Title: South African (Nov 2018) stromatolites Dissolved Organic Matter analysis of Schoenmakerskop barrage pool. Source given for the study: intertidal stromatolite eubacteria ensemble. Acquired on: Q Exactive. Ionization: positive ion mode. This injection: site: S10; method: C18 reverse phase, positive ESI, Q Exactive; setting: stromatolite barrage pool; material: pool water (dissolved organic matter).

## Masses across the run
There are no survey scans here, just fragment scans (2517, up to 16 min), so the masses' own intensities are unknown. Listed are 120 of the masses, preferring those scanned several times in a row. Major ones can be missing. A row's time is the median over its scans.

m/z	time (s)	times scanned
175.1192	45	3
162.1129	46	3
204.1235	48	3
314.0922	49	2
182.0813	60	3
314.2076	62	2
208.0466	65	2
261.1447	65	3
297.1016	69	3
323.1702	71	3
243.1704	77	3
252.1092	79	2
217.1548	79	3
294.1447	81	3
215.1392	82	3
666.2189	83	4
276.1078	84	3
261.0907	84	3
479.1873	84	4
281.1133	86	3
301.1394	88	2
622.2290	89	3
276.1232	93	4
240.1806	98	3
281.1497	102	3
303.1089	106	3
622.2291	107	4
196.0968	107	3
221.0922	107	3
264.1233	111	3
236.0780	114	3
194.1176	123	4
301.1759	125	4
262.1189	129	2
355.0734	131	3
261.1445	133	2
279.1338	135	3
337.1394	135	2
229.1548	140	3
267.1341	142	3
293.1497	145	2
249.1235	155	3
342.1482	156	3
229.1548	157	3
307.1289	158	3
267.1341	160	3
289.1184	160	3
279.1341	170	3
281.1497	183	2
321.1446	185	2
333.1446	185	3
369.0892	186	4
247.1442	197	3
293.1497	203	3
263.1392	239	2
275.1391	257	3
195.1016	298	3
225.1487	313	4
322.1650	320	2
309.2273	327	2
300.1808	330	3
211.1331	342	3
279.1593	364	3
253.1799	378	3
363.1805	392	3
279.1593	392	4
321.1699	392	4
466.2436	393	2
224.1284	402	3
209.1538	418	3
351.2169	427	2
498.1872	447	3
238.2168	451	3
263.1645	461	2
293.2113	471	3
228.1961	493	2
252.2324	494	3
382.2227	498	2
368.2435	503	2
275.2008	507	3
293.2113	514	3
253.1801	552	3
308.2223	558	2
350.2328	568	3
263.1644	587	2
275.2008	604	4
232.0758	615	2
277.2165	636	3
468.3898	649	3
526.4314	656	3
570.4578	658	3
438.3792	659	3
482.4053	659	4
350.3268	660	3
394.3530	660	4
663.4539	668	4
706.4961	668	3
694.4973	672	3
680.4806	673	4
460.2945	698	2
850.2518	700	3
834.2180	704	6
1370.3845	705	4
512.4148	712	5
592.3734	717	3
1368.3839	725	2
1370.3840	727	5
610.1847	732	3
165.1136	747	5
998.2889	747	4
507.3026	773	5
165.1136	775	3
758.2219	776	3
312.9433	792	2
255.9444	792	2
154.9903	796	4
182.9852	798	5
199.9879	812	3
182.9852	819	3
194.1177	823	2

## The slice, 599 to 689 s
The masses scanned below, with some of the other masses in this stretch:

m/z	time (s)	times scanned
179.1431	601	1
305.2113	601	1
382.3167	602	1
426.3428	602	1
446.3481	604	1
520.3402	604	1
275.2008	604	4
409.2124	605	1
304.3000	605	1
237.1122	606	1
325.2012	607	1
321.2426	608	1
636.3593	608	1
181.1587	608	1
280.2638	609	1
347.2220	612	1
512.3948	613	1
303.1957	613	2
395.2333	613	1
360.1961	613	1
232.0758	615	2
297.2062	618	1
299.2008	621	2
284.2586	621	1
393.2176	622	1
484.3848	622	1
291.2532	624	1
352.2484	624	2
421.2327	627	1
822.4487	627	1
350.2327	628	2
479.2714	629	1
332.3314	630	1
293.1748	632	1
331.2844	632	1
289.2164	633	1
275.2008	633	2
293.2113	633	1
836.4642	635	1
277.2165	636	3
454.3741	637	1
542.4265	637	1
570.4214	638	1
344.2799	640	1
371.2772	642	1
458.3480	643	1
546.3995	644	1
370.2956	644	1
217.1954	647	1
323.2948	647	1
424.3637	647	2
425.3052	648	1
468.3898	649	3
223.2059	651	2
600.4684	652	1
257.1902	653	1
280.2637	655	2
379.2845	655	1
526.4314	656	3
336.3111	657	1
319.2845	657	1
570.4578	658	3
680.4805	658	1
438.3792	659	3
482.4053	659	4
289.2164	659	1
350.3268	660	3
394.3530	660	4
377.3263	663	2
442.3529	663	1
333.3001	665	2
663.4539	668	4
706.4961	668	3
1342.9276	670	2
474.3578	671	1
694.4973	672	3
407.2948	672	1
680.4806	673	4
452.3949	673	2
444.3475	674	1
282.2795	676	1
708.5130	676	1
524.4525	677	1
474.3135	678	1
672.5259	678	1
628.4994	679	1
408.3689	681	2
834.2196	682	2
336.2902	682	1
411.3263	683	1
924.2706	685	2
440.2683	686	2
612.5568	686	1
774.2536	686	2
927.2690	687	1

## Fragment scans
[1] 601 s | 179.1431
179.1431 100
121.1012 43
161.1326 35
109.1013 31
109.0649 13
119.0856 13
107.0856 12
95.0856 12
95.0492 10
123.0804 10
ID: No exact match. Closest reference: 10-Hydroxydecanoic acid, O=C(O)CCCCCCCCCO ([M+H-2H2O]+ 153.1274), shifted by +26.0157 (+C2H2). Ion formula C12H19O+. Probably C2H2 more (two carbons and a double bond); the site is not known. The link is tentative.
Assigned peaks: 179.1431: precursor; 161.1326: C12H17+; 123.0804: C8H11O+; 119.0856: C9H11+; 109.1013: C8H13+; 109.0649: C7H9O+; 107.0856: C8H11+; 95.0856: C7H11+; 95.0492: C6H7O+

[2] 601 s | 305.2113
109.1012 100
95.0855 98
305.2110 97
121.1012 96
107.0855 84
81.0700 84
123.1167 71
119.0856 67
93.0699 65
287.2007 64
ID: Composition C19H29O3+; not identified further.
Assigned peaks: 305.2110: precursor; 287.2007: C19H27O2+; 123.1167: C9H15+; 119.0856: C9H11+; 109.1012: C8H13+; 107.0855: C8H11+; 95.0855: C7H11+; 93.0699: C7H9+; 81.0700: C6H9+

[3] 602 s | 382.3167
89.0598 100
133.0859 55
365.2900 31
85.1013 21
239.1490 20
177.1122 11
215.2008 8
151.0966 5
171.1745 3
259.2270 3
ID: C19H44NO6+; most likely C19H40O6 as [M+NH4]+. No structure assigned. Likely class: Organooxygen compounds.
Assigned peaks: 365.2900: C19H41O6+; 239.1490: C10H23O6+; 177.1122: C8H17O4+; 151.0966: C6H15O4+; 133.0859: C6H13O3+; 89.0598: C4H9O2+; 85.1013: C6H13+

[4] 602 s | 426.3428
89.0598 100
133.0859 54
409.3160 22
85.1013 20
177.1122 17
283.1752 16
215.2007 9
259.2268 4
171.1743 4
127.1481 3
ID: C21H48NO7+; most likely C21H44O7 as [M+NH4]+. No structure assigned. Likely class: Organooxygen compounds.
Assigned peaks: 409.3160: C21H45O7+; 283.1752: C12H27O7+; 215.2007: C13H27O2+; 177.1122: C8H17O4+; 133.0859: C6H13O3+; 89.0598: C4H9O2+; 85.1013: C6H13+
Possible structures for C21H44O7 [M+NH4]+ (probability): 49% CCCCCCCCCOCCOCCOCCOCCOCCOCCO; 51% other

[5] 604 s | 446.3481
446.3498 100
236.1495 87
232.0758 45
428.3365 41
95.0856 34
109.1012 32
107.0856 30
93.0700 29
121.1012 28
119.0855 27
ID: Best ion formula, uncertain: C24H48NO6+.
Assigned peaks: 446.3498: precursor; 428.3365: C24H46NO5+; 236.1495: C10H22NO5+; 119.0855: C9H11+; 109.1012: C8H13+; 107.0856: C8H11+; 95.0856: C7H11+; 93.0700: C7H9+
Possible structures for C24H44O6 [M+NH4]+ (probability): 24% Sorbitan monooleate, CCCCCCCCC=CCCCCCCCC(=O)OCC(O)C1OCC(O)C1O; 76% other

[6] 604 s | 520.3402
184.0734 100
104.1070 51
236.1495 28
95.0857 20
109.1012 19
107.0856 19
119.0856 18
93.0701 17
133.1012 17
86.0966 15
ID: Lipid: LPC 18:2 (C26H50NO7P, [M+H]+).
Assigned peaks: 184.0734: C5H15NO4P+; 133.1012: C10H13+; 119.0856: C9H11+; 109.1012: C8H13+; 107.0856: C8H11+; 104.1070: C5H14NO+; 95.0857: C7H11+; 93.0701: C7H9+; 86.0966: C5H12N+

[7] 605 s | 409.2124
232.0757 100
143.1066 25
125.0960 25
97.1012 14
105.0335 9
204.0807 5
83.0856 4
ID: C24H29N2O4+; most likely C24H25NO4 as [M+NH4]+. No structure assigned. Likely class: Benzene and substituted derivatives.
Assigned peaks: 232.0757: C16H10NO+; 204.0807: C15H10N+; 143.1066: C8H15O2+; 125.0960: C8H13O+; 105.0335: C7H5O+; 97.1012: C7H13+

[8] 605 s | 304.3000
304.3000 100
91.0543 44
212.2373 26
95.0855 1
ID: Composition C21H38N+; not identified further. Likely class: Benzene and substituted derivatives.
Assigned peaks: 304.3000: precursor; 212.2373: C14H30N+; 91.0543: C7H7+

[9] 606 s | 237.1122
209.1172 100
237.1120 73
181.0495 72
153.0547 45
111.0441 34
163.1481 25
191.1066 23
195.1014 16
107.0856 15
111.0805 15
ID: Composition C13H17O4+; not identified further.
Assigned peaks: 237.1120: precursor; 209.1172: C12H17O3+; 195.1014: C11H15O3+; 191.1066: C12H15O2+; 181.0495: C9H9O4+; 153.0547: C8H9O3+; 111.0805: C7H11O+; 111.0441: C6H7O2+; 107.0856: C8H11+

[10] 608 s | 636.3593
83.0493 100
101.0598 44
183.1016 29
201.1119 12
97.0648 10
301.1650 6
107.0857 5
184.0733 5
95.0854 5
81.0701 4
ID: C30H54NO13+; most likely C30H50O13 as [M+NH4]+. No structure assigned.
Assigned peaks: 301.1650: C15H25O6+; 201.1119: C10H17O4+; 183.1016: C10H15O3+; 107.0857: C8H11+; 101.0598: C5H9O2+; 97.0648: C6H9O+; 95.0854: C7H11+; 83.0493: C5H7O+; 81.0701: C6H9+

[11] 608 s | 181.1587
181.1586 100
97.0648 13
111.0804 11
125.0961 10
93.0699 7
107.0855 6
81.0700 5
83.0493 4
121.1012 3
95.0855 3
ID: Composition C12H21O+; not identified further.
Assigned peaks: 181.1586: precursor; 125.0961: C8H13O+; 111.0804: C7H11O+; 107.0855: C8H11+; 97.0648: C6H9O+; 95.0855: C7H11+; 93.0699: C7H9+; 83.0493: C5H7O+; 81.0700: C6H9+

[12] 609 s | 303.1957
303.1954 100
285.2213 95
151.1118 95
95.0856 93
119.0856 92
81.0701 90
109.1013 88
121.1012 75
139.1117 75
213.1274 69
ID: Composition C19H27O3+; not identified further.
Assigned peaks: 303.1954: precursor; 213.1274: C15H17O+; 151.1118: C10H15O+; 139.1117: C9H15O+; 119.0856: C9H11+; 109.1013: C8H13+; 95.0856: C7H11+; 81.0701: C6H9+

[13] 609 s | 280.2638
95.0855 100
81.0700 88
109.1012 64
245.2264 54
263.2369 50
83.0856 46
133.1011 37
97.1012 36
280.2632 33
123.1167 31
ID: Composition C18H34NO+; not identified further. Likely class: Fatty Acyls.
Assigned peaks: 280.2632: precursor; 263.2369: C18H31O+; 245.2264: C18H29+; 133.1011: C10H13+; 123.1167: C9H15+; 109.1012: C8H13+; 97.1012: C7H13+; 95.0855: C7H11+; 83.0856: C6H11+; 81.0700: C6H9+

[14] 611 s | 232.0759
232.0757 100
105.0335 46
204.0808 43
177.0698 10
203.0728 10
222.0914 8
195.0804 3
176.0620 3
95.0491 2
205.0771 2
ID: Composition C16H10NO+; not identified further. Likely class: Benzene and substituted derivatives.
Assigned peaks: 232.0757: precursor; 204.0808: C15H10N+; 203.0728: C15H9N+•; 177.0698: C14H9+; 105.0335: C7H5O+

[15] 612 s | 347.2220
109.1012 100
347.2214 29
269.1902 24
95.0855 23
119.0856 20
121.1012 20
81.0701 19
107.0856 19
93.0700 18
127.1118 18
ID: Composition C21H31O4+; not identified further.
Assigned peaks: 347.2214: precursor; 269.1902: C19H25O+; 127.1118: C8H15O+; 119.0856: C9H11+; 109.1012: C8H13+; 107.0856: C8H11+; 95.0855: C7H11+; 93.0700: C7H9+; 81.0701: C6H9+

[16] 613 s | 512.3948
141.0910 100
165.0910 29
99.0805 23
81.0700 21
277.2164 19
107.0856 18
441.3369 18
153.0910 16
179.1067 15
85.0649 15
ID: Composition C29H54NO6+; not identified further.
Assigned peaks: 441.3369: C29H45O3+; 277.2164: C18H29O2+; 179.1067: C11H15O2+; 165.0910: C10H13O2+; 153.0910: C9H13O2+; 141.0910: C8H13O2+; 107.0856: C8H11+; 99.0805: C6H11O+; 85.0649: C5H9O+; 81.0700: C6H9+

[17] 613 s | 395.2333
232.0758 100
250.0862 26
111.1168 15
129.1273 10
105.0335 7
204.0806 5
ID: Composition C24H31N2O3+; not identified further. Much of the strong signal is not assigned to this ion.

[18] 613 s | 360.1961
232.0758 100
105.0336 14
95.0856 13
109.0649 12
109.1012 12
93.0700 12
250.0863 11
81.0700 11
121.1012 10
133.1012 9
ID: Composition C24H26NO2+; not identified further. Likely class: Benzene and substituted derivatives.
Assigned peaks: 250.0863: C16H12NO2+; 232.0758: C16H10NO+; 133.1012: C10H13+; 109.1012: C8H13+; 109.0649: C7H9O+; 105.0336: C7H5O+; 95.0856: C7H11+; 93.0700: C7H9+; 81.0700: C6H9+

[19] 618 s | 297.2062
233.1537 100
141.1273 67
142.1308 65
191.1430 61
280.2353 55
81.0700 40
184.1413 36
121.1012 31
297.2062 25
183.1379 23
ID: Best ion formula, uncertain: C17H29O4+.
Assigned peaks: 297.2062: precursor; 233.1537: C15H21O2+; 191.1430: C13H19O+; 183.1379: C11H19O2+; 141.1273: C9H17O+; 81.0700: C6H9+
Possible structures for C17H28O4 [M+H]+ (probability): 20% 10-Deoxymethynolide, CCC1OC(=O)C(C)C(O)C(C)CC(C)C(=O)C=CC1C; 3% CCOC1OC(=O)C2C1CC1(C)C(O)CCC(C)(C)C21C; 77% other

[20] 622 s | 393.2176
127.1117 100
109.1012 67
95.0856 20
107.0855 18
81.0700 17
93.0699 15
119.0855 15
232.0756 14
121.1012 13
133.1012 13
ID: Tentative formulas, best first: C24H29N2O3+ 0.80. The first would be C24H28N2O3 as [M+H]+. Under C24H29N2O3+: assigned product ions: 232.0756 C16H10NO+, 133.1012 C10H13+, 127.1117 C8H15O+, 119.0855 C9H11+, 109.1012 C8H13+, 107.0855 C8H11+, 95.0856 C7H11+, 93.0699 C7H9+, 81.0700 C6H9+.

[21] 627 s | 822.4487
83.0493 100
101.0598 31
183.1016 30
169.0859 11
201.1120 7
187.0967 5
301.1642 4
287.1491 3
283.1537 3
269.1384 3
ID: Best ion formula, uncertain: C39H68NO17+.
Assigned peaks: 201.1120: C10H17O4+; 187.0967: C9H15O4+; 183.1016: C10H15O3+; 169.0859: C9H13O3+; 101.0598: C5H9O2+; 83.0493: C5H7O+

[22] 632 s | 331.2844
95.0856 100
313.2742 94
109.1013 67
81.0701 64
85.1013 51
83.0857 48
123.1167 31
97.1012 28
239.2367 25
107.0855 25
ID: Probably MG 16:0, C19H38O4, as [M+H]+.
Assigned peaks: 313.2742: C19H37O3+; 239.2367: C16H31O+; 123.1167: C9H15+; 109.1013: C8H13+; 107.0855: C8H11+; 97.1012: C7H13+; 95.0856: C7H11+; 85.1013: C6H13+; 83.0857: C6H11+; 81.0701: C6H9+

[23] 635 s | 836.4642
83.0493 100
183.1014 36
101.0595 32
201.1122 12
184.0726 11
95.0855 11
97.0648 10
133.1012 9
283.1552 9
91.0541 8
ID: Best ion formula, uncertain: C40H70NO17+.
Assigned peaks: 201.1122: C10H17O4+; 183.1014: C10H15O3+; 133.1012: C10H13+; 101.0595: C5H9O2+; 97.0648: C6H9O+; 95.0855: C7H11+; 91.0541: C7H7+; 83.0493: C5H7O+

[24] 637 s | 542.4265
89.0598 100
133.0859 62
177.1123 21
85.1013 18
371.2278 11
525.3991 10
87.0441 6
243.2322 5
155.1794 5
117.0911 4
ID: Tentatively CCCCCCCCCCCOCCOCCOCCOCCOCCOCCOCCOCCO or a related isomer (C27H56O9, [M+NH4]+). Likely class: Organooxygen compounds.
Assigned peaks: 525.3991: C27H57O9+; 371.2278: C16H35O9+; 243.2322: C15H31O2+; 177.1123: C8H17O4+; 155.1794: C11H23+; 133.0859: C6H13O3+; 117.0911: C6H13O2+; 89.0598: C4H9O2+; 87.0441: C4H7O2+; 85.1013: C6H13+

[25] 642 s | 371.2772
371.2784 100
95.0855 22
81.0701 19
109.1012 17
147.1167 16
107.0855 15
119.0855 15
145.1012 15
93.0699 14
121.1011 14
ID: C19H40NaO5+; most likely C19H40O5 as [M+Na]+. No structure assigned. Likely class: Organooxygen compounds. This ion alone may not settle the call.
Assigned peaks: 371.2784: precursor; 147.1167: C11H15+; 145.1012: C11H13+; 119.0855: C9H11+; 109.1012: C8H13+; 107.0855: C8H11+; 95.0855: C7H11+; 93.0699: C7H9+; 81.0701: C6H9+

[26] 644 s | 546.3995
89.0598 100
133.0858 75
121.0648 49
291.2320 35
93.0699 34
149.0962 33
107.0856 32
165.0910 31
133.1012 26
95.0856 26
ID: Tentatively CCCCCCCCCc1ccc(OCCOCCOCCOCCOCCOCCOCCO)cc1 or a related isomer (C29H52O8, [M+NH4]+).
Assigned peaks: 291.2320: C19H31O2+; 165.0910: C10H13O2+; 149.0962: C10H13O+; 133.1012: C10H13+; 121.0648: C8H9O+; 107.0856: C8H11+; 95.0856: C7H11+; 93.0699: C7H9+
Possible structures for C29H52O8 [M+NH4]+ (probability): 23% CCCCCCCCCc1ccc(OCCOCCOCCOCCOCCOCCOCCO)cc1; 11% CCCCCCC(C)(C)c1ccc(OCCOCCOCCOCCOCCOCCOCCO)cc1; 5% CCCCCCCCCc1ccccc1OCCOCCOCCOCCOCCOCCOCCO; 4% CCC(C)CCC(CC)c1ccc(OCCOCCOCCOCCOCCOCCOCCO)cc1; 57% other

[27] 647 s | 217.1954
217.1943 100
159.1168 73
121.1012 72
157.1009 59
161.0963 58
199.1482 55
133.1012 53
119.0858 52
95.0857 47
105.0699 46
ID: Best ion formula, uncertain: C16H25+.
Assigned peaks: 217.1943: precursor; 159.1168: C12H15+; 133.1012: C10H13+; 119.0858: C9H11+; 105.0699: C8H9+; 95.0857: C7H11+

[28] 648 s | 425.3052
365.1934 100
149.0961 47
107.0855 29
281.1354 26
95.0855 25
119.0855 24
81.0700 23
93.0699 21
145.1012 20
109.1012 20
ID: Composition C28H41O3+; not identified further.
Assigned peaks: 149.0961: C10H13O+; 145.1012: C11H13+; 119.0855: C9H11+; 109.1012: C8H13+; 107.0855: C8H11+; 95.0855: C7H11+; 93.0699: C7H9+; 81.0700: C6H9+

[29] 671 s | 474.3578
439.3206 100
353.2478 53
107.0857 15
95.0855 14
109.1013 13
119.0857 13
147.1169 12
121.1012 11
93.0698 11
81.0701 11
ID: C29H48NO4+; most likely C29H44O4 as [M+NH4]+. No structure assigned.
Assigned peaks: 439.3206: C29H43O3+; 147.1169: C11H15+; 119.0857: C9H11+; 109.1013: C8H13+; 107.0857: C8H11+; 95.0855: C7H11+; 93.0698: C7H9+; 81.0701: C6H9+

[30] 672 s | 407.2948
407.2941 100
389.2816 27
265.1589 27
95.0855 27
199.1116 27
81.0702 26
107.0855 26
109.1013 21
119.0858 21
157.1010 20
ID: Composition C28H39O2+; not identified further.
Assigned peaks: 407.2941: precursor; 265.1589: C19H21O+; 199.1116: C14H15O+; 157.1010: C12H13+; 119.0858: C9H11+; 109.1013: C8H13+; 107.0855: C8H11+; 95.0855: C7H11+; 81.0702: C6H9+

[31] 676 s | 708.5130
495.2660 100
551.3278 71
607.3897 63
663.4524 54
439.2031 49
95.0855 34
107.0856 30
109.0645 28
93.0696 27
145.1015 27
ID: Low-mass fragments fit 145.1015 C11H13+, 109.0645 C7H9O+, 107.0856 C8H11+, 95.0855 C7H11+, 93.0696 C7H9+.

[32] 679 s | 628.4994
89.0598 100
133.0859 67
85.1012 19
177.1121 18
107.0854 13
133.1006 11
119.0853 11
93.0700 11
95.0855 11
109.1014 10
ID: C32H70NO10+; most likely C32H66O10 as [M+NH4]+. No structure assigned. Likely class: Organooxygen compounds.
Assigned peaks: 177.1121: C8H17O4+; 133.1006: C10H13+; 133.0859: C6H13O3+; 119.0853: C9H11+; 109.1014: C8H13+; 107.0854: C8H11+; 95.0855: C7H11+; 93.0700: C7H9+; 89.0598: C4H9O2+; 85.1012: C6H13+
Possible structures for C32H66O10 [M+NH4]+ (probability): 38% CCCCCCCCCCCCCCOCCOCCOCCOCCOCCOCCOCCOCCOCCO; 62% other

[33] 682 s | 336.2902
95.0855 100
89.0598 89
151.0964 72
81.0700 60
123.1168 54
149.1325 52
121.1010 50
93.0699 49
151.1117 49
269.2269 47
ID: Best ion formula, uncertain: C21H38NO2+.
Assigned peaks: 269.2269: C20H29+; 151.1117: C10H15O+; 149.1325: C11H17+; 123.1168: C9H15+; 95.0855: C7H11+; 93.0699: C7H9+; 81.0700: C6H9+

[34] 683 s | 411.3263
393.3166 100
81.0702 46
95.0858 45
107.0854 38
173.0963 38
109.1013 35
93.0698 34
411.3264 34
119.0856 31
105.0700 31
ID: Composition C28H43O2+; not identified further. Likely class: Steroids and steroid derivatives.
Assigned peaks: 411.3264: precursor; 173.0963: C12H13O+; 119.0856: C9H11+; 109.1013: C8H13+; 107.0854: C8H11+; 105.0700: C8H9+; 95.0858: C7H11+; 93.0698: C7H9+; 81.0702: C6H9+

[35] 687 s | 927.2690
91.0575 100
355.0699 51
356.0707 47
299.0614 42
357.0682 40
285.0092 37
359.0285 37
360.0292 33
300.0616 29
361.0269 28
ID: No annotation.

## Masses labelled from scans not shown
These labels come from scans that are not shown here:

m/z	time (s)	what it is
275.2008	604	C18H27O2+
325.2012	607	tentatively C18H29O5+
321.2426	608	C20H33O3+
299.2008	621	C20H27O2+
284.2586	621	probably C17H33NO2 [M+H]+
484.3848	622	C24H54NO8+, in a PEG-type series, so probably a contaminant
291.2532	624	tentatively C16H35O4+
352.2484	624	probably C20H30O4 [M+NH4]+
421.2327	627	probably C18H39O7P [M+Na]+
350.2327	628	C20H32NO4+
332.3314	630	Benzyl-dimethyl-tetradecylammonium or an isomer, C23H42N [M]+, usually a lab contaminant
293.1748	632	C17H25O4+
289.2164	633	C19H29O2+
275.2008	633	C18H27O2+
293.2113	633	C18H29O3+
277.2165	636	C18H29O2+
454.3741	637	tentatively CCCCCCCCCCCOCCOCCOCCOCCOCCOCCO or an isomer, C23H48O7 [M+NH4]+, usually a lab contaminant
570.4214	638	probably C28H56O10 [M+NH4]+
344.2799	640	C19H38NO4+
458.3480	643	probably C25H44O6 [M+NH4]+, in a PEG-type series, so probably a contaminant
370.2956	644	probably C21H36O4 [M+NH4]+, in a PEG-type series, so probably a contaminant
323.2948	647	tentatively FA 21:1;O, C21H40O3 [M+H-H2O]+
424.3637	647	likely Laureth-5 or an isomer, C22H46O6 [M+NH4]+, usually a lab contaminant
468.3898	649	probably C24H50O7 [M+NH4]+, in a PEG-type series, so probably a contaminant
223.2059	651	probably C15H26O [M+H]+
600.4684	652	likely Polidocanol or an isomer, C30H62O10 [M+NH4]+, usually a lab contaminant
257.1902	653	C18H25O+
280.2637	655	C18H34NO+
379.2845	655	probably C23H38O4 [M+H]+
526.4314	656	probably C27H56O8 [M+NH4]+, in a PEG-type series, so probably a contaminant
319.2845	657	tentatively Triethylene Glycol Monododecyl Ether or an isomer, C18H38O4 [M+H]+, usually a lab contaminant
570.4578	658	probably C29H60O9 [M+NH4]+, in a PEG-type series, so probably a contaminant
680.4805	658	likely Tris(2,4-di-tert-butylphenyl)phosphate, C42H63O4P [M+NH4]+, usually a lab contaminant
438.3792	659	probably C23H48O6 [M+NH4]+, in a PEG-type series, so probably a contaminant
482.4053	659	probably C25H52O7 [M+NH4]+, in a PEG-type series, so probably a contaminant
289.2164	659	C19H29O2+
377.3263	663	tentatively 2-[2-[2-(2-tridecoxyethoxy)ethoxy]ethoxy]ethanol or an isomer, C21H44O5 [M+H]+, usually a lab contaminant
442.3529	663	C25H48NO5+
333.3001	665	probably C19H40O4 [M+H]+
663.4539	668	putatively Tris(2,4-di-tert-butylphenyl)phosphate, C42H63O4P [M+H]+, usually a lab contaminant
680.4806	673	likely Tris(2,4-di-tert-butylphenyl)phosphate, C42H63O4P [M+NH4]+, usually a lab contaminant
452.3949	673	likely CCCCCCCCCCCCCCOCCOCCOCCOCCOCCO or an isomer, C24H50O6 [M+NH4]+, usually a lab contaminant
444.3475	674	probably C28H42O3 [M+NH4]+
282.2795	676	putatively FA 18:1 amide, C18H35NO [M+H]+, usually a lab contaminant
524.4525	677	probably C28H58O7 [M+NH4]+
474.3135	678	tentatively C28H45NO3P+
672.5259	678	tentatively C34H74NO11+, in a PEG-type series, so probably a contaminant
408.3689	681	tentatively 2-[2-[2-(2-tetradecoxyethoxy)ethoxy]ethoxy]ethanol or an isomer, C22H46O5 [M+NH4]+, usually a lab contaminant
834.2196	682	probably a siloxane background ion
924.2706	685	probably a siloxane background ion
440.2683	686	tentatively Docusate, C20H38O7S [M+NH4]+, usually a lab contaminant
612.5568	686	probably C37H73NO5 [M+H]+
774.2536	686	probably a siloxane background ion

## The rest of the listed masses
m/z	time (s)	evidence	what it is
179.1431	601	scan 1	C12H19O+
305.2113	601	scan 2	C19H29O3+
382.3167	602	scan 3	probably C19H40O6 [M+NH4]+
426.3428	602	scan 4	probably C21H44O7 [M+NH4]+
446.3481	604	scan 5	tentatively C24H48NO6+
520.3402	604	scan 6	LPC 18:2, C26H50NO7P [M+H]+
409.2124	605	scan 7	probably C24H25NO4 [M+NH4]+
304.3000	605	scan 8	C21H38N+
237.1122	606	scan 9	C13H17O4+
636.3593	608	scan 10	probably C30H50O13 [M+NH4]+
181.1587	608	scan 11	C12H21O+
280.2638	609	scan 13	C18H34NO+
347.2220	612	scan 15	C21H31O4+
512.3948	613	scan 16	C29H54NO6+
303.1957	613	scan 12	C19H27O3+
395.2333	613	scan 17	probably C24H31N2O3+ (the spectrum may be mixed)
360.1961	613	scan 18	C24H26NO2+
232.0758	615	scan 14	C16H10NO+
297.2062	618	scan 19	tentatively C17H29O4+
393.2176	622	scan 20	unknown
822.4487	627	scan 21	tentatively C39H68NO17+
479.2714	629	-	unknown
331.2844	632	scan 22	likely MG 16:0, C19H38O4 [M+H]+
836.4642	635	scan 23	tentatively C40H70NO17+
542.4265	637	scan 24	tentatively CCCCCCCCCCCOCCOCCOCCOCCOCCOCCOCCOCCO or an isomer, C27H56O9 [M+NH4]+, usually a lab contaminant
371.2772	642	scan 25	probably C19H40O5 [M+Na]+
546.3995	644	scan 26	tentatively CCCCCCCCCc1ccc(OCCOCCOCCOCCOCCOCCOCCO)cc1 or an isomer, C29H52O8 [M+NH4]+, usually a lab contaminant
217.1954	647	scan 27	tentatively C16H25+
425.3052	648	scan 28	C28H41O3+
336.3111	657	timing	probably [M+NH4]+ of the molecule that gives 319.2845 (tentatively Triethylene Glycol Monododecyl Ether or an isomer), usually a lab contaminant
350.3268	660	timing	probably [M+NH4]+ of the molecule that gives 333.3001 (C19H40O4)
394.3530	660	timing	probably [M+NH4]+ of the molecule that gives 377.3263 (C21H44O5), usually a lab contaminant
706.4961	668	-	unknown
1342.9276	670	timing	probably [2M+NH4]+ of the molecule that gives 663.4539 (putatively Tris(2,4-di-tert-butylphenyl)phosphate), usually a lab contaminant
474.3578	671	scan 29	probably C29H44O4 [M+NH4]+
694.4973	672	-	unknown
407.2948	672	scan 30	C28H39O2+
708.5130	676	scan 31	unknown
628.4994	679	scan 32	probably C32H66O10 [M+NH4]+, in a PEG-type series, so probably a contaminant
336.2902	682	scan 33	tentatively C21H38NO2+
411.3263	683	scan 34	C28H43O2+
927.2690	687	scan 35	unknown

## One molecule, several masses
- At 657 s, 2 masses probably come from one molecule, tentatively Triethylene Glycol Monododecyl Ether or an isomer (C18H38O4), usually a lab contaminant: 319.2845 [M+H]+ and 336.3111 [M+NH4]+.
- At 663 s, 2 masses probably come from one molecule, tentatively 2-[2-[2-(2-tridecoxyethoxy)ethoxy]ethoxy]ethanol or an isomer (C21H44O5), usually a lab contaminant: 377.3263 [M+H]+ and 394.3530 [M+NH4]+.
- At 665 s, 2 masses probably come from one molecule, C19H40O4: 333.3001 [M+H]+ and 350.3268 [M+NH4]+.
- At 668 s, 2 masses probably come from one molecule, putatively Tris(2,4-di-tert-butylphenyl)phosphate (C42H63O4P), usually a lab contaminant: 663.4539 [M+H]+ and 1342.9276 [2M+NH4]+.